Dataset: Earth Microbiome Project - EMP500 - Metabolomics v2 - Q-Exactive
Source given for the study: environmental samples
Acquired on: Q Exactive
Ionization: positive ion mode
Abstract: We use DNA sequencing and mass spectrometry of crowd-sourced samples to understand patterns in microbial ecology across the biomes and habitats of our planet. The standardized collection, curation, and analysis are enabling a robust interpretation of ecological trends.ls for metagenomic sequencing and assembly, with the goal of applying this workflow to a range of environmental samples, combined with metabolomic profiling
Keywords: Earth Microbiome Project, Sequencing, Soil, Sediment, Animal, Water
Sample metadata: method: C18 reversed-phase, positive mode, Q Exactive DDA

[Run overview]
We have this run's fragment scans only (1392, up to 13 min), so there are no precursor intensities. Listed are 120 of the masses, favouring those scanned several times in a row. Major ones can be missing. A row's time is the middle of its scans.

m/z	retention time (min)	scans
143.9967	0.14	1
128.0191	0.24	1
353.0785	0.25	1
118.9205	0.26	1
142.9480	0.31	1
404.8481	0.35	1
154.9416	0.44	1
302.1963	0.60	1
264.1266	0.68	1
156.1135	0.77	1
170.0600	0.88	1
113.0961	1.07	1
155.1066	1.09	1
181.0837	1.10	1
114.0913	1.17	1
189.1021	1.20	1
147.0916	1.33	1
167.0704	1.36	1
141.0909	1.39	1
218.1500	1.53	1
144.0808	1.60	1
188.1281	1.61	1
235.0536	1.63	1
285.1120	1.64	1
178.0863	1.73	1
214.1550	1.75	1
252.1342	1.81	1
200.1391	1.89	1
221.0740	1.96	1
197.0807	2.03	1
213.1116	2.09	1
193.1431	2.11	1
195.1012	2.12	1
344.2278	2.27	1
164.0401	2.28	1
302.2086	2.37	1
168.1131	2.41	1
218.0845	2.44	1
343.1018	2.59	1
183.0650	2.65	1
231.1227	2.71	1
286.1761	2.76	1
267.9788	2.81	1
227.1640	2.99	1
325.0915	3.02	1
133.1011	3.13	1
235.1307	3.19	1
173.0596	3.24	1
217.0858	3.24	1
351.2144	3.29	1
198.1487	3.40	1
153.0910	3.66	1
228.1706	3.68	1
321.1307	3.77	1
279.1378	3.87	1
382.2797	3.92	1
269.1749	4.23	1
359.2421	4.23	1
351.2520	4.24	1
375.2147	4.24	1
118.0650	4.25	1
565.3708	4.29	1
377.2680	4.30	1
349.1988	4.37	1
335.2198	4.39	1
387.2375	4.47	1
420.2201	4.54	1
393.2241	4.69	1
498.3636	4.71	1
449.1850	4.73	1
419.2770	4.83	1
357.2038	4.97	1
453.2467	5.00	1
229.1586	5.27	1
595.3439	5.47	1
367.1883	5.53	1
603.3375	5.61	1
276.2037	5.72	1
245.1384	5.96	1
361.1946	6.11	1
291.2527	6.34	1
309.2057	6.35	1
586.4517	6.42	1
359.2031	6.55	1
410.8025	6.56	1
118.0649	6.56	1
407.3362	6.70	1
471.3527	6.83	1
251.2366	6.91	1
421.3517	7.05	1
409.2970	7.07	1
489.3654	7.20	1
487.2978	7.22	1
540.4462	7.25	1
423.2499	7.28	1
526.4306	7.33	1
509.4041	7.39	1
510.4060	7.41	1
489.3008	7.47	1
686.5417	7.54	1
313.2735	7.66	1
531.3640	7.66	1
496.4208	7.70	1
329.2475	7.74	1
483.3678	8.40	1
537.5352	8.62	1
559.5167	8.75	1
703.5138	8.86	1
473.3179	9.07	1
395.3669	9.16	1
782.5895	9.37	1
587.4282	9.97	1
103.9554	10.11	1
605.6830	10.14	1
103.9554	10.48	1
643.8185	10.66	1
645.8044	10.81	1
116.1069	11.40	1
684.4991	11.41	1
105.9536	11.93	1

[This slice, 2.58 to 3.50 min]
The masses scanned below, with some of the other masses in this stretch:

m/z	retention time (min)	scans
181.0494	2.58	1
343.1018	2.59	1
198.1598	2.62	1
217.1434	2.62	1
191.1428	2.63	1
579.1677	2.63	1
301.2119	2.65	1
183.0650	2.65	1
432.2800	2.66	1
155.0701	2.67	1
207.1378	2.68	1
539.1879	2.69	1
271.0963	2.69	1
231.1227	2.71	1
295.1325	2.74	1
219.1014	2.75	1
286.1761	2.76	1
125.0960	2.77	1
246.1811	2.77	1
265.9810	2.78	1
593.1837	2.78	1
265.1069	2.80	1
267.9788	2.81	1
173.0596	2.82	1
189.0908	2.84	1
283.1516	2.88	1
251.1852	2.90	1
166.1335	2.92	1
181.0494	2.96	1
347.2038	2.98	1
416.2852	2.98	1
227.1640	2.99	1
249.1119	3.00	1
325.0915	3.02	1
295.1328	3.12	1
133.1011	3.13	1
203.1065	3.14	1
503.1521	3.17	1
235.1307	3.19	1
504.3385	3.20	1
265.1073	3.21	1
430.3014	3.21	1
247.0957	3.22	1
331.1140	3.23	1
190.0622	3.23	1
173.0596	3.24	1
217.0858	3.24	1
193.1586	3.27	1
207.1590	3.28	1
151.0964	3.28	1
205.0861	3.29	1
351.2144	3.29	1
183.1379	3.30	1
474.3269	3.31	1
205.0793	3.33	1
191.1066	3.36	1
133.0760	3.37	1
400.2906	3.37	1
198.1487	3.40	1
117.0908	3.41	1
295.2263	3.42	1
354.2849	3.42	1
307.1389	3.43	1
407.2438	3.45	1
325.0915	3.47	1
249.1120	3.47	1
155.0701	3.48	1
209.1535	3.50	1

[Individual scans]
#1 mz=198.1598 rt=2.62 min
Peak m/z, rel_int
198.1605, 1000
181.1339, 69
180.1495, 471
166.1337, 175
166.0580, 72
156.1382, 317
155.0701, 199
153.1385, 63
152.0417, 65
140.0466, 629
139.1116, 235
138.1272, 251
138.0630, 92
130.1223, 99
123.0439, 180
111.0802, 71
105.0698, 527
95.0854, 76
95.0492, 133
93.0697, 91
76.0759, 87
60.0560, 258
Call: Ion formula probably C10H20N3O+. Estimated probability 0.59.
Peak assignments: m/z 198.1605 C10H20N3O+ precursor | m/z 181.1339 C10H17N2O+ loss of NH3 | m/z 180.1495 C10H18N3+ loss of H2O | m/z 166.1337 C9H16N3+ loss of CH4O | m/z 156.1382 C9H18NO+ loss of CH2N2 | m/z 153.1385 C9H17N2+ loss of CH3NO | m/z 139.1116 C9H15O+ loss of CH5N3 | m/z 138.1272 C9H16N+ loss of CH4N2O | m/z 130.1223 C7H16NO+ loss of C3H4N2 | m/z 111.0802 C7H11O+ loss of C3H9N3 | m/z 105.0698 C8H9+ | m/z 95.0854 C7H11+ loss of C3H9N3O | m/z 95.0492 C6H7O+ loss of C4H13N3 | m/z 93.0697 C7H9+ loss of C3H11N3O | m/z 76.0759 C3H10NO+ loss of C7H10N2

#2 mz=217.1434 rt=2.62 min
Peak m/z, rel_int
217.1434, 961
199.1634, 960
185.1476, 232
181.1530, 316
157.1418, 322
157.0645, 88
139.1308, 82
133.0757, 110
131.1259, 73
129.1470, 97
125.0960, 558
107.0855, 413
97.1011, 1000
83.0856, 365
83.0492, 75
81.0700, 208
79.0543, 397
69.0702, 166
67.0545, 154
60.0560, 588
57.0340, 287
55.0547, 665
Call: Tentatively the lipid MG 8:0;O (C11H22O5, [M+H-H2O]+). Estimated probability 0.81.
Peak assignments: m/z 217.1434 C11H21O4+ precursor | m/z 125.0960 C8H13O+ loss of C3H8O3 | m/z 107.0855 C8H11+ | m/z 97.1011 C7H13+ loss of C4H8O4 | m/z 83.0856 C6H11+ loss of C5H10O4 | m/z 83.0492 C5H7O+ loss of C6H14O3 | m/z 81.0700 C6H9+ loss of C5H12O4 | m/z 79.0543 C6H7+ | m/z 69.0702 C5H9+ loss of C6H12O4 | m/z 67.0545 C5H7+ loss of C6H14O4 | m/z 57.0340 C3H5O+ loss of C8H16O3 | m/z 55.0547 C4H7+ loss of C7H14O4

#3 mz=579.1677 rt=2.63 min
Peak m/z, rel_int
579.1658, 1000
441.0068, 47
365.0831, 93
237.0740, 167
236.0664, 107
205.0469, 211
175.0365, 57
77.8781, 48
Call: C25H32NaO14+; most likely C25H32O14 as [M+Na]+. No structure assigned. Estimated probability 0.98. Class: Tannins.
Possible structures for C25H32O14 [M+Na]+ (probability): COc1cc(C(O)C(O)CO)ccc1OC1OC(COC(=O)c2cc(OC)c(O)c(OC)c2)C(O)C(O)C1O (in silico): 0.15 | COc1cc(C(=O)OCC2OC(Oc3c(OC)cc(C(O)CO)cc3OC)C(O)C(O)C2O)cc(OC)c1O (in silico): 0.03 | not listed: 0.82
Peak assignments: m/z 579.1658 C25H32NaO14+ precursor | m/z 365.0831 C15H18NaO9+ | m/z 237.0740 C10H14NaO5+ | m/z 205.0469 C9H10NaO4+ | m/z 175.0365 C8H8NaO3+

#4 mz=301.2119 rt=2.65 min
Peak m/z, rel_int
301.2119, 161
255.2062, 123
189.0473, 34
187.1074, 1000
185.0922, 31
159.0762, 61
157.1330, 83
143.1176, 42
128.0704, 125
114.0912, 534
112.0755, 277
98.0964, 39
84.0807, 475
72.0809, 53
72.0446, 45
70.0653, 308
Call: Composition C15H29N2O4+; not identified further. Estimated probability 0.99.
Peak assignments: m/z 301.2119 C15H29N2O4+ precursor | m/z 255.2062 C14H27N2O2+ loss of CH2O2 | m/z 187.1074 C8H15N2O3+ loss of C7H14O | m/z 159.0762 C6H11N2O3+ loss of C9H18O | m/z 157.1330 C8H17N2O+ loss of C7H12O3 | m/z 143.1176 C7H15N2O+ loss of C8H14O3 | m/z 128.0704 C6H10NO2+ loss of C9H19NO2 | m/z 114.0912 C6H12NO+ loss of C9H17NO3 | m/z 112.0755 C6H10NO+ loss of C9H19NO3 | m/z 84.0807 C5H10N+ | m/z 72.0809 C4H10N+ | m/z 72.0446 C3H6NO+ | m/z 70.0653 C4H8N+

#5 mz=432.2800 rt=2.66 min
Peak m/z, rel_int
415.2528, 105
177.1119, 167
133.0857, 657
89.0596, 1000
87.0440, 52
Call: Likely Nonaethylene glycol, OCCOCCOCCOCCOCCOCCOCCOCCOCCO (C18H38O10, [M+NH4]+). Estimated probability 0.88.
Possible structures for C18H38O10 [M+NH4]+ (probability): Nonaethylene glycol, OCCOCCOCCOCCOCCOCCOCCOCCOCCO: 0.88 | not listed: 0.12
Peak assignments: m/z 415.2528 C18H39O10+ loss of NH3 | m/z 177.1119 C8H17O4+ (piece *CCOCCOCCOCCO) | m/z 133.0857 C6H13O3+ (piece *CCOCCOCCO) | m/z 89.0596 C4H9O2+ (piece *CCOCCO) | m/z 87.0440 C4H7O2+

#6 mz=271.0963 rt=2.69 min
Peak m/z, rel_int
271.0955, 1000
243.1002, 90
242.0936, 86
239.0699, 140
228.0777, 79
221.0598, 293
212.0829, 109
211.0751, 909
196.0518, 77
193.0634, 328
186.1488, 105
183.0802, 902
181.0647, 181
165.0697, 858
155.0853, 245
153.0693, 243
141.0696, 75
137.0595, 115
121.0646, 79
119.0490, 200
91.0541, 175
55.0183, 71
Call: Composition C16H15O4+; not identified further. Estimated probability 1.00. Class: Stilbenes.
Peak assignments: m/z 271.0955 C16H15O4+ precursor | m/z 239.0699 C15H11O3+ loss of CH4O | m/z 221.0598 C15H9O2+ | m/z 212.0829 C14H12O2+• | m/z 211.0751 C14H11O2+ loss of C2H4O2 | m/z 183.0802 C13H11O+ loss of C3H4O3 | m/z 181.0647 C13H9O+ loss of C3H6O3 | m/z 165.0697 C13H9+ loss of C3H6O4 | m/z 155.0853 C12H11+ loss of C4H4O4 | m/z 153.0693 C12H9+ loss of C4H6O4 | m/z 141.0696 C11H9+ loss of C5H6O4 | m/z 137.0595 C8H9O2+ loss of C8H6O2 | m/z 121.0646 C8H9O+ loss of C8H6O3 | m/z 119.0490 C8H7O+ loss of C8H8O3 | m/z 91.0541 C7H7+ loss of C9H8O4 | m/z 55.0183 C3H3O+

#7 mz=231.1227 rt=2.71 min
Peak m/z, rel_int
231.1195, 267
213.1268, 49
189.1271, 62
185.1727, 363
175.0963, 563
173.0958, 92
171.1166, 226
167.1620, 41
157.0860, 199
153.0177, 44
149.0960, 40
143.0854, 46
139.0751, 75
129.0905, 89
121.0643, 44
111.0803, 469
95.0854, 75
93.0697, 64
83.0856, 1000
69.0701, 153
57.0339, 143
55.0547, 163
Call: Composition C11H19O5+; not identified further. This scan alone may not settle the call. Estimated probability 0.97.
Possible structures for C11H18O5 [M+H]+ (probability): 8-(oxiran-2-ylmethoxy)-8-oxooctanoic acid, O=C(O)CCCCCCC(=O)OCC1CO1: 0.24 | not listed: 0.76
Peak assignments: m/z 175.0963 C8H15O4+ loss of C3H4O | m/z 157.0860 C8H13O3+ loss of C3H6O2 | m/z 139.0751 C8H11O2+ loss of C3H8O3 | m/z 129.0905 C7H13O2+ loss of C4H6O3 | m/z 121.0643 C8H9O+ | m/z 111.0803 C7H11O+ loss of C4H8O4 | m/z 95.0854 C7H11+ loss of C4H8O5 | m/z 93.0697 C7H9+ loss of C4H10O5 | m/z 83.0856 C6H11+ loss of C5H8O5 | m/z 69.0701 C5H9+ loss of C6H10O5 | m/z 57.0339 C3H5O+ loss of C8H14O4 | m/z 55.0547 C4H7+ loss of C7H12O5

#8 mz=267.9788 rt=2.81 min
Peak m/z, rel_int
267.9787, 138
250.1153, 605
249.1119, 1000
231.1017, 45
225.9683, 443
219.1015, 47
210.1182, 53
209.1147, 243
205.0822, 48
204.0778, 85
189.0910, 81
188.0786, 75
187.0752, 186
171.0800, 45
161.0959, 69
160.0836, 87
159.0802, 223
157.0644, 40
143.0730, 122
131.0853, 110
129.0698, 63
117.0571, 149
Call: Mass differences fit C2H2O to 225.9683. No confident formula. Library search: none.

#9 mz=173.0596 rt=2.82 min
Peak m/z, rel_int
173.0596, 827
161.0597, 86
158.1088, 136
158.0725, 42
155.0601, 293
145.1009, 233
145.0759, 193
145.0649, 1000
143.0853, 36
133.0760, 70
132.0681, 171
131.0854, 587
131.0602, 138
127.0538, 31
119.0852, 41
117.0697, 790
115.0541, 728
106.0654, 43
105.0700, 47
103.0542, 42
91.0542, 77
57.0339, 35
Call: Composition C11H9O2+; not identified further. This scan alone may not settle the call. Estimated probability 0.98.
Peak assignments: m/z 173.0596 C11H9O2+ precursor | m/z 145.0649 C10H9O+ loss of CO | m/z 117.0697 C9H9+ loss of C2O2 | m/z 115.0541 C9H7+ loss of C2H2O2 | m/z 103.0542 C8H7+ loss of C3H2O2 | m/z 91.0542 C7H7+ loss of C4H2O2

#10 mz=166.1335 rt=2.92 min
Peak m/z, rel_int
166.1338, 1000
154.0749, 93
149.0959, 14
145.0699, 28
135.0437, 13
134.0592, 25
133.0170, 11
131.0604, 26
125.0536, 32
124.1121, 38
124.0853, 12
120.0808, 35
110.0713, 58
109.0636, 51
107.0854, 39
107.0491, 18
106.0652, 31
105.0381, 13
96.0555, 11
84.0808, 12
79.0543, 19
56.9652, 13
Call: Ion formula probably C9H16N3+. Possibly formed in the source.

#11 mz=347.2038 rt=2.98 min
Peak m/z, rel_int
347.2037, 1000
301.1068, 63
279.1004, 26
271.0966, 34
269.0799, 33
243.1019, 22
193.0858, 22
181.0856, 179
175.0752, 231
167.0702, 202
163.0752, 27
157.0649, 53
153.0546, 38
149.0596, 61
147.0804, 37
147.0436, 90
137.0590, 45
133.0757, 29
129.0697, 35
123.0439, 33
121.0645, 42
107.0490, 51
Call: Fragments with one fitting formula: 133.0757 C8H9N2+, 129.0697 C10H9+, 123.0439 C7H7O2+, 121.0645 C8H9O+, 107.0490 C7H7O+. Candidate ion formulas, none certain: C13H27N6O5+, score 0.24. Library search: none.

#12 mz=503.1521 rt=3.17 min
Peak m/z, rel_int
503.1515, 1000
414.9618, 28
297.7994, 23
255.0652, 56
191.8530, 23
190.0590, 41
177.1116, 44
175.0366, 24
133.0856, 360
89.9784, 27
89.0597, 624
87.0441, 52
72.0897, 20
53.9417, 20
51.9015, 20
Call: Ion formula probably C23H28NaO11+. Another ion of the same compound would help confirm this. Estimated probability 0.64.
Peak assignments: m/z 503.1515 C23H28NaO11+ precursor | m/z 255.0652 C15H11O4+ | m/z 177.1116 C8H17O4+ | m/z 133.0856 C6H13O3+ | m/z 89.0597 C4H9O2+ | m/z 87.0441 C4H7O2+

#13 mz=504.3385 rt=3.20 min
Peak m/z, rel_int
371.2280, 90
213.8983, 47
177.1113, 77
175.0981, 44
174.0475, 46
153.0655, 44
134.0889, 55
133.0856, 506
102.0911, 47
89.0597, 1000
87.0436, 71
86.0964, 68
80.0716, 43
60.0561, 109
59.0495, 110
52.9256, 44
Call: Tentatively CCOCCOCCOCCOCCOCCOCCOCCOCCOCCOCCO (C22H46O11, [M+NH4]+). Estimated probability 0.60. Class: Organooxygen compounds.
Possible structures for C22H46O11 [M+NH4]+ (probability): CCOCCOCCOCCOCCOCCOCCOCCOCCOCCOCCO: 0.60 | OCCOCCOCCOCCOCCCCOCCOCCOCCOCCOCCO: 0.03 | not listed: 0.37
Peak assignments: m/z 371.2280 C16H35O9+ loss of C6H15NO2 | m/z 177.1113 C8H17O4+ | m/z 133.0856 C6H13O3+ | m/z 89.0597 C4H9O2+ | m/z 87.0436 C4H7O2+ | m/z 59.0495 C3H7O+

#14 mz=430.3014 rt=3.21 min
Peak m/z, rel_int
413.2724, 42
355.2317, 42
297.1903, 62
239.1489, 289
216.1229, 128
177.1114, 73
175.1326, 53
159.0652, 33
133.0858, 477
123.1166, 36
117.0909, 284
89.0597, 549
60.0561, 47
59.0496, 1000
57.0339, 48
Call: C19H44NO9+; most likely C19H40O9 as [M+NH4]+. No structure assigned. Estimated probability 0.89. Class: Organooxygen compounds.
Possible structures for C19H40O9 [M+NH4]+ (probability): CC(CO)OCC(C)OCC(C)OCCOCCOCCOCCOCCO (in silico): 0.15 | not listed: 0.85
Peak assignments: m/z 355.2317 C16H35O8+ loss of C3H9NO | m/z 297.1903 C13H29O7+ loss of C6H15NO2 | m/z 239.1489 C10H23O6+ loss of C9H21NO3 | m/z 216.1229 C10H18NO4+ | m/z 177.1114 C8H17O4+ | m/z 175.1326 C9H19O3+ | m/z 133.0858 C6H13O3+ | m/z 117.0909 C6H13O2+ | m/z 89.0597 C4H9O2+ | m/z 59.0496 C3H7O+ | m/z 57.0339 C3H5O+

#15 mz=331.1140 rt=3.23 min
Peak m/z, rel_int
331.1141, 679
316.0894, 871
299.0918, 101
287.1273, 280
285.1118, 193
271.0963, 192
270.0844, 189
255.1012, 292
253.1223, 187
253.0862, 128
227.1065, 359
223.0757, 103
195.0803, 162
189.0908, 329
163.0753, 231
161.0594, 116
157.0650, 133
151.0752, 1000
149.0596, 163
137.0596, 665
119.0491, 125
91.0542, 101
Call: Likely calcium adduct ion: CaC18H24OCl+. Estimated probability 0.52.

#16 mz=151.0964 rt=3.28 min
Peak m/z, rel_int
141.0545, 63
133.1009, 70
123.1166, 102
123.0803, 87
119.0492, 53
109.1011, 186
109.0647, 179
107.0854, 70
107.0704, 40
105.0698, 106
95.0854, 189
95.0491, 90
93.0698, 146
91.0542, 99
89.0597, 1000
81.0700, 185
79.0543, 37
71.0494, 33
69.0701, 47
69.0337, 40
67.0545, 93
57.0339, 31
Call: [M+H]+ of C6H14O4; a weak lead is Triethylene glycol, OCCOCCOCCO or something close to it.

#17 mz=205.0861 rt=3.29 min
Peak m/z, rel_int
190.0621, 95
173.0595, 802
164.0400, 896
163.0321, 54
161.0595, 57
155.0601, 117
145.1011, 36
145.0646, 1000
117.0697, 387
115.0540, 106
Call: Mass differences fit CH4O to 173.0595, C2H4O2 to 145.0646. Fragments with one fitting formula: 117.0697 C9H9+, 115.0540 C9H7+. No confident formula. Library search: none.

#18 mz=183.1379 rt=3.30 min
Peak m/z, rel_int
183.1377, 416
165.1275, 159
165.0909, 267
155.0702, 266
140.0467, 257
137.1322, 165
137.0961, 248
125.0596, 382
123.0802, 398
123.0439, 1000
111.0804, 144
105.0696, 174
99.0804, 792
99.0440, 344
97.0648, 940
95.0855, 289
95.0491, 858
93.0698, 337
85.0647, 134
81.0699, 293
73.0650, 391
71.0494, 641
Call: Composition C11H19O2+; not identified further. Estimated probability 1.00.
Peak assignments: m/z 183.1377 C11H19O2+ precursor | m/z 165.1275 C11H17O+ loss of H2O | m/z 137.1322 C10H17+ loss of CH2O2 | m/z 137.0961 C9H13O+ loss of C2H6O | m/z 125.0596 C7H9O2+ loss of C4H10 | m/z 123.0802 C8H11O+ loss of C3H8O | m/z 111.0804 C7H11O+ loss of C4H8O | m/z 105.0696 C8H9+ | m/z 99.0804 C6H11O+ loss of C5H8O | m/z 99.0440 C5H7O2+ loss of C6H12 | m/z 97.0648 C6H9O+ loss of C5H10O | m/z 95.0855 C7H11+ loss of C4H8O2 | m/z 95.0491 C6H7O+ loss of C5H12O | m/z 93.0698 C7H9+ loss of C4H10O2 | m/z 85.0647 C5H9O+ loss of C6H10O | m/z 81.0699 C6H9+ loss of C5H10O2 | m/z 73.0650 C4H9O+ loss of C7H10O | m/z 71.0494 C4H7O+ loss of C7H12O

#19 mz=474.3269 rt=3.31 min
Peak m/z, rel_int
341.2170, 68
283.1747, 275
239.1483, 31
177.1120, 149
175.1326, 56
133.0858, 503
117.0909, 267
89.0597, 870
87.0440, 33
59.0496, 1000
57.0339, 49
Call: C21H48NO10+; most likely C21H44O10 as [M+NH4]+. No structure assigned. Estimated probability 0.89. Class: Organooxygen compounds.
Possible structures for C21H44O10 [M+NH4]+ (probability): CC(CO)OCC(C)OCC(C)OCCOCCOCCOCCOCCOCCO (in silico): 0.16 | CC(O)COC(C)COC(C)COCCOCCOCCOCCOCCOCCO (in silico): 0.04 | not listed: 0.80
Peak assignments: m/z 341.2170 C15H33O8+ loss of C6H15NO2 | m/z 283.1747 C12H27O7+ loss of C9H21NO3 | m/z 177.1120 C8H17O4+ | m/z 175.1326 C9H19O3+ | m/z 133.0858 C6H13O3+ | m/z 117.0909 C6H13O2+ | m/z 89.0597 C4H9O2+ | m/z 59.0496 C3H7O+ | m/z 57.0339 C3H5O+

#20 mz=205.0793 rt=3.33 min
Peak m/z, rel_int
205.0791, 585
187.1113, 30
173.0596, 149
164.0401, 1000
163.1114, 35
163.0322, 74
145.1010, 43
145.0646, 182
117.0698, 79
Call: C11H13N2S+; most likely C11H12N2S as [M+H]+. No structure assigned. Estimated probability 0.72.
Possible structures for C11H12N2S [M+H]+ (probability): 1-methyl-2-prop-2-enylsulfanylbenzimidazole, C=CCSc1nc2ccccc2n1C: 0.20 | not listed: 0.80
Peak assignments: m/z 205.0791 C11H13N2S+ precursor | m/z 164.0401 C8H8N2S+• | m/z 163.0322 C8H7N2S+ loss of C3H6 | m/z 145.1010 C11H13+ loss of N2S | m/z 117.0698 C9H9+ loss of C2H4N2S

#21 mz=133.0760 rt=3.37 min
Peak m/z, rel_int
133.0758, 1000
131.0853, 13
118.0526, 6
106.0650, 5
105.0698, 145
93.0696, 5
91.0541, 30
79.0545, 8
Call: C8H9N2+; most likely C8H8N2 as [M+H]+. No structure assigned.

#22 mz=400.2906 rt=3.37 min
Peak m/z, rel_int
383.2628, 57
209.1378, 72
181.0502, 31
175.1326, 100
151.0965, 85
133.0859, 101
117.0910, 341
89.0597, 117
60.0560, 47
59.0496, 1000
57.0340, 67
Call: C18H42NO8+; most likely C18H38O8 as [M+NH4]+. No structure assigned. Estimated probability 0.89.
Possible structures for C18H38O8 [M+NH4]+ (probability): CC(CO)OCC(C)OCC(C)OCC(C)OCCOCCOCCO (in silico): 0.17 | not listed: 0.83
Peak assignments: m/z 383.2628 C18H39O8+ loss of NH3 | m/z 209.1378 C9H21O5+ loss of C9H21NO3 | m/z 175.1326 C9H19O3+ | m/z 151.0965 C6H15O4+ | m/z 133.0859 C6H13O3+ | m/z 117.0910 C6H13O2+ | m/z 89.0597 C4H9O2+ | m/z 59.0496 C3H7O+ | m/z 57.0340 C3H5O+

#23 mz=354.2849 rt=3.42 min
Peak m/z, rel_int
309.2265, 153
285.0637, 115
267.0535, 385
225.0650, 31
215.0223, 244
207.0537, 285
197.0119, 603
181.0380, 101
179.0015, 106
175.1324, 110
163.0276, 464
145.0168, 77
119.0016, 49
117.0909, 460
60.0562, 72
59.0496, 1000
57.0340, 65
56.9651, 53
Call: Composition C17H40NO6+; not identified further. This scan alone may not settle the call.

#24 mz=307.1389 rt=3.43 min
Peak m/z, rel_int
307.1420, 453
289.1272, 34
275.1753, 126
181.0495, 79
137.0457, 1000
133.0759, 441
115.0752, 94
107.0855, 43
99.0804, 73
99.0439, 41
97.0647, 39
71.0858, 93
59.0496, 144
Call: Fragments with one fitting formula: 137.0457 C5H5N4O+, 133.0759 C8H9N2+, 115.0752 C6H11O2+, 99.0804 C6H11O+, 71.0858 C5H11+, 59.0496 C3H7O+. No confident formula. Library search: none.

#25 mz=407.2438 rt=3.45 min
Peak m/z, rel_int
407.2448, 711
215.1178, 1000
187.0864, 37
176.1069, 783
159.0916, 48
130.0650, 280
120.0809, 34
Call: Formula C24H30N4O2 ([M+H]+), rings plus double bonds: 12. No structure assigned.
Peak assignments: m/z 407.2448 C24H31N4O2+ precursor | m/z 215.1178 C13H15N2O+ loss of C11H16N2O | m/z 176.1069 C11H14NO+ | m/z 159.0916 C10H11N2+ | m/z 130.0650 C9H8N+

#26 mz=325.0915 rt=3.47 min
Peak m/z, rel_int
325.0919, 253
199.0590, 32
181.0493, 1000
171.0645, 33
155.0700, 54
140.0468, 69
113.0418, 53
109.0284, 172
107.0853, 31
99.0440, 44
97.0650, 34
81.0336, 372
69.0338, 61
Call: Composition C15H17O8+; not identified further. Estimated probability 0.97.
Possible structures for C15H20O10 [M+H-2H2O]+ (probability): COc1cc(C(=O)OCC2OC(O)C(O)C(O)C2O)cc(OC)c1O: 0.16 | not listed: 0.84
Peak assignments: m/z 325.0919 C15H17O8+ precursor | m/z 181.0493 C9H9O4+ loss of C6H8O4 | m/z 155.0700 C8H11O3+ loss of C7H6O5 | m/z 109.0284 C6H5O2+ | m/z 99.0440 C5H7O2+ | m/z 81.0336 C5H5O+ | m/z 69.0338 C4H5O+

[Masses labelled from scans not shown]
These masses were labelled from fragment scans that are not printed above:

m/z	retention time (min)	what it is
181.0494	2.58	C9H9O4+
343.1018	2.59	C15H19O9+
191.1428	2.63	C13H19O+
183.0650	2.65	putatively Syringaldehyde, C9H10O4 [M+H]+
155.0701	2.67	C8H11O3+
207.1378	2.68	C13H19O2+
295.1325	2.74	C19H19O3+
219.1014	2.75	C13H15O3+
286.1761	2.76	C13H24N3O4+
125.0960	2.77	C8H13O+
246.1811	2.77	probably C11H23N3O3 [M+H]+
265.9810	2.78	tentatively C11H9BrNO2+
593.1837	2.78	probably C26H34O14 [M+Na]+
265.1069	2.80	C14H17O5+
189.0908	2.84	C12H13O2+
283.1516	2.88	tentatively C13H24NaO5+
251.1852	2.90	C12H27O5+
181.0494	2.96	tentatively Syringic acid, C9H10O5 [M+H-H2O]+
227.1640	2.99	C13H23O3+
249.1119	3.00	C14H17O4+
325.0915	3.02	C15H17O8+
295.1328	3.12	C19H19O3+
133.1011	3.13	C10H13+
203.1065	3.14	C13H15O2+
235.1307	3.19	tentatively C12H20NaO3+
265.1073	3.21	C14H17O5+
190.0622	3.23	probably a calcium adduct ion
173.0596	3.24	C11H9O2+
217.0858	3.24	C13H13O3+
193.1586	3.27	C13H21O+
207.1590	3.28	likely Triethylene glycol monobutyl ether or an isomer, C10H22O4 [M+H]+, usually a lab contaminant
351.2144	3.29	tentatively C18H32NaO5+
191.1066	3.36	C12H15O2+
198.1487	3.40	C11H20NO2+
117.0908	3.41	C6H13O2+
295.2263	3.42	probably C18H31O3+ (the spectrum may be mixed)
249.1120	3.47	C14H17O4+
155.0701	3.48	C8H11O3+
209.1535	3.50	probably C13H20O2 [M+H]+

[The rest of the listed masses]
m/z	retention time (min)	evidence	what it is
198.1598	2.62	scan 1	tentatively C10H20N3O+
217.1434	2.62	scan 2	tentatively MG 8:0;O, C11H22O5 [M+H-H2O]+
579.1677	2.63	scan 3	probably C25H32O14 [M+Na]+
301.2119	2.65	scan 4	C15H29N2O4+
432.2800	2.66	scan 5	likely Nonaethylene glycol, C18H38O10 [M+NH4]+, usually a lab contaminant
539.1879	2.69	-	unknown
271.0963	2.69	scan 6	C16H15O4+
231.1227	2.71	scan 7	probably C11H19O5+
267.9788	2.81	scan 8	unknown
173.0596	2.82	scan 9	probably C11H9O2+
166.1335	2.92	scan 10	tentatively C9H16N3+
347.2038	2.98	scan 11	unknown
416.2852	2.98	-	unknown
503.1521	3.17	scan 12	tentatively C23H28NaO11+
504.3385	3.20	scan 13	tentatively CCOCCOCCOCCOCCOCCOCCOCCOCCOCCOCCO, C22H46O11 [M+NH4]+, usually a lab contaminant
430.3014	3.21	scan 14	probably C19H40O9 [M+NH4]+
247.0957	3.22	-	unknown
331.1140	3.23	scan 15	probably a calcium adduct ion
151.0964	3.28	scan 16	tentatively Triethylene glycol or an isomer, C6H14O4 [M+H]+, usually a lab contaminant
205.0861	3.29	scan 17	unknown
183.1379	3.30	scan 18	C11H19O2+
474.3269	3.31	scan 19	probably C21H44O10 [M+NH4]+
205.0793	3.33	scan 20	probably C11H12N2S [M+H]+
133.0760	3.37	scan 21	probably C8H8N2 [M+H]+
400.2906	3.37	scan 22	probably C18H38O8 [M+NH4]+
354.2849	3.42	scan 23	probably C17H40NO6+
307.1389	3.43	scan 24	unknown
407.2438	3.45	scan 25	probably C24H30N4O2 [M+H]+
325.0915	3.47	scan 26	C15H17O8+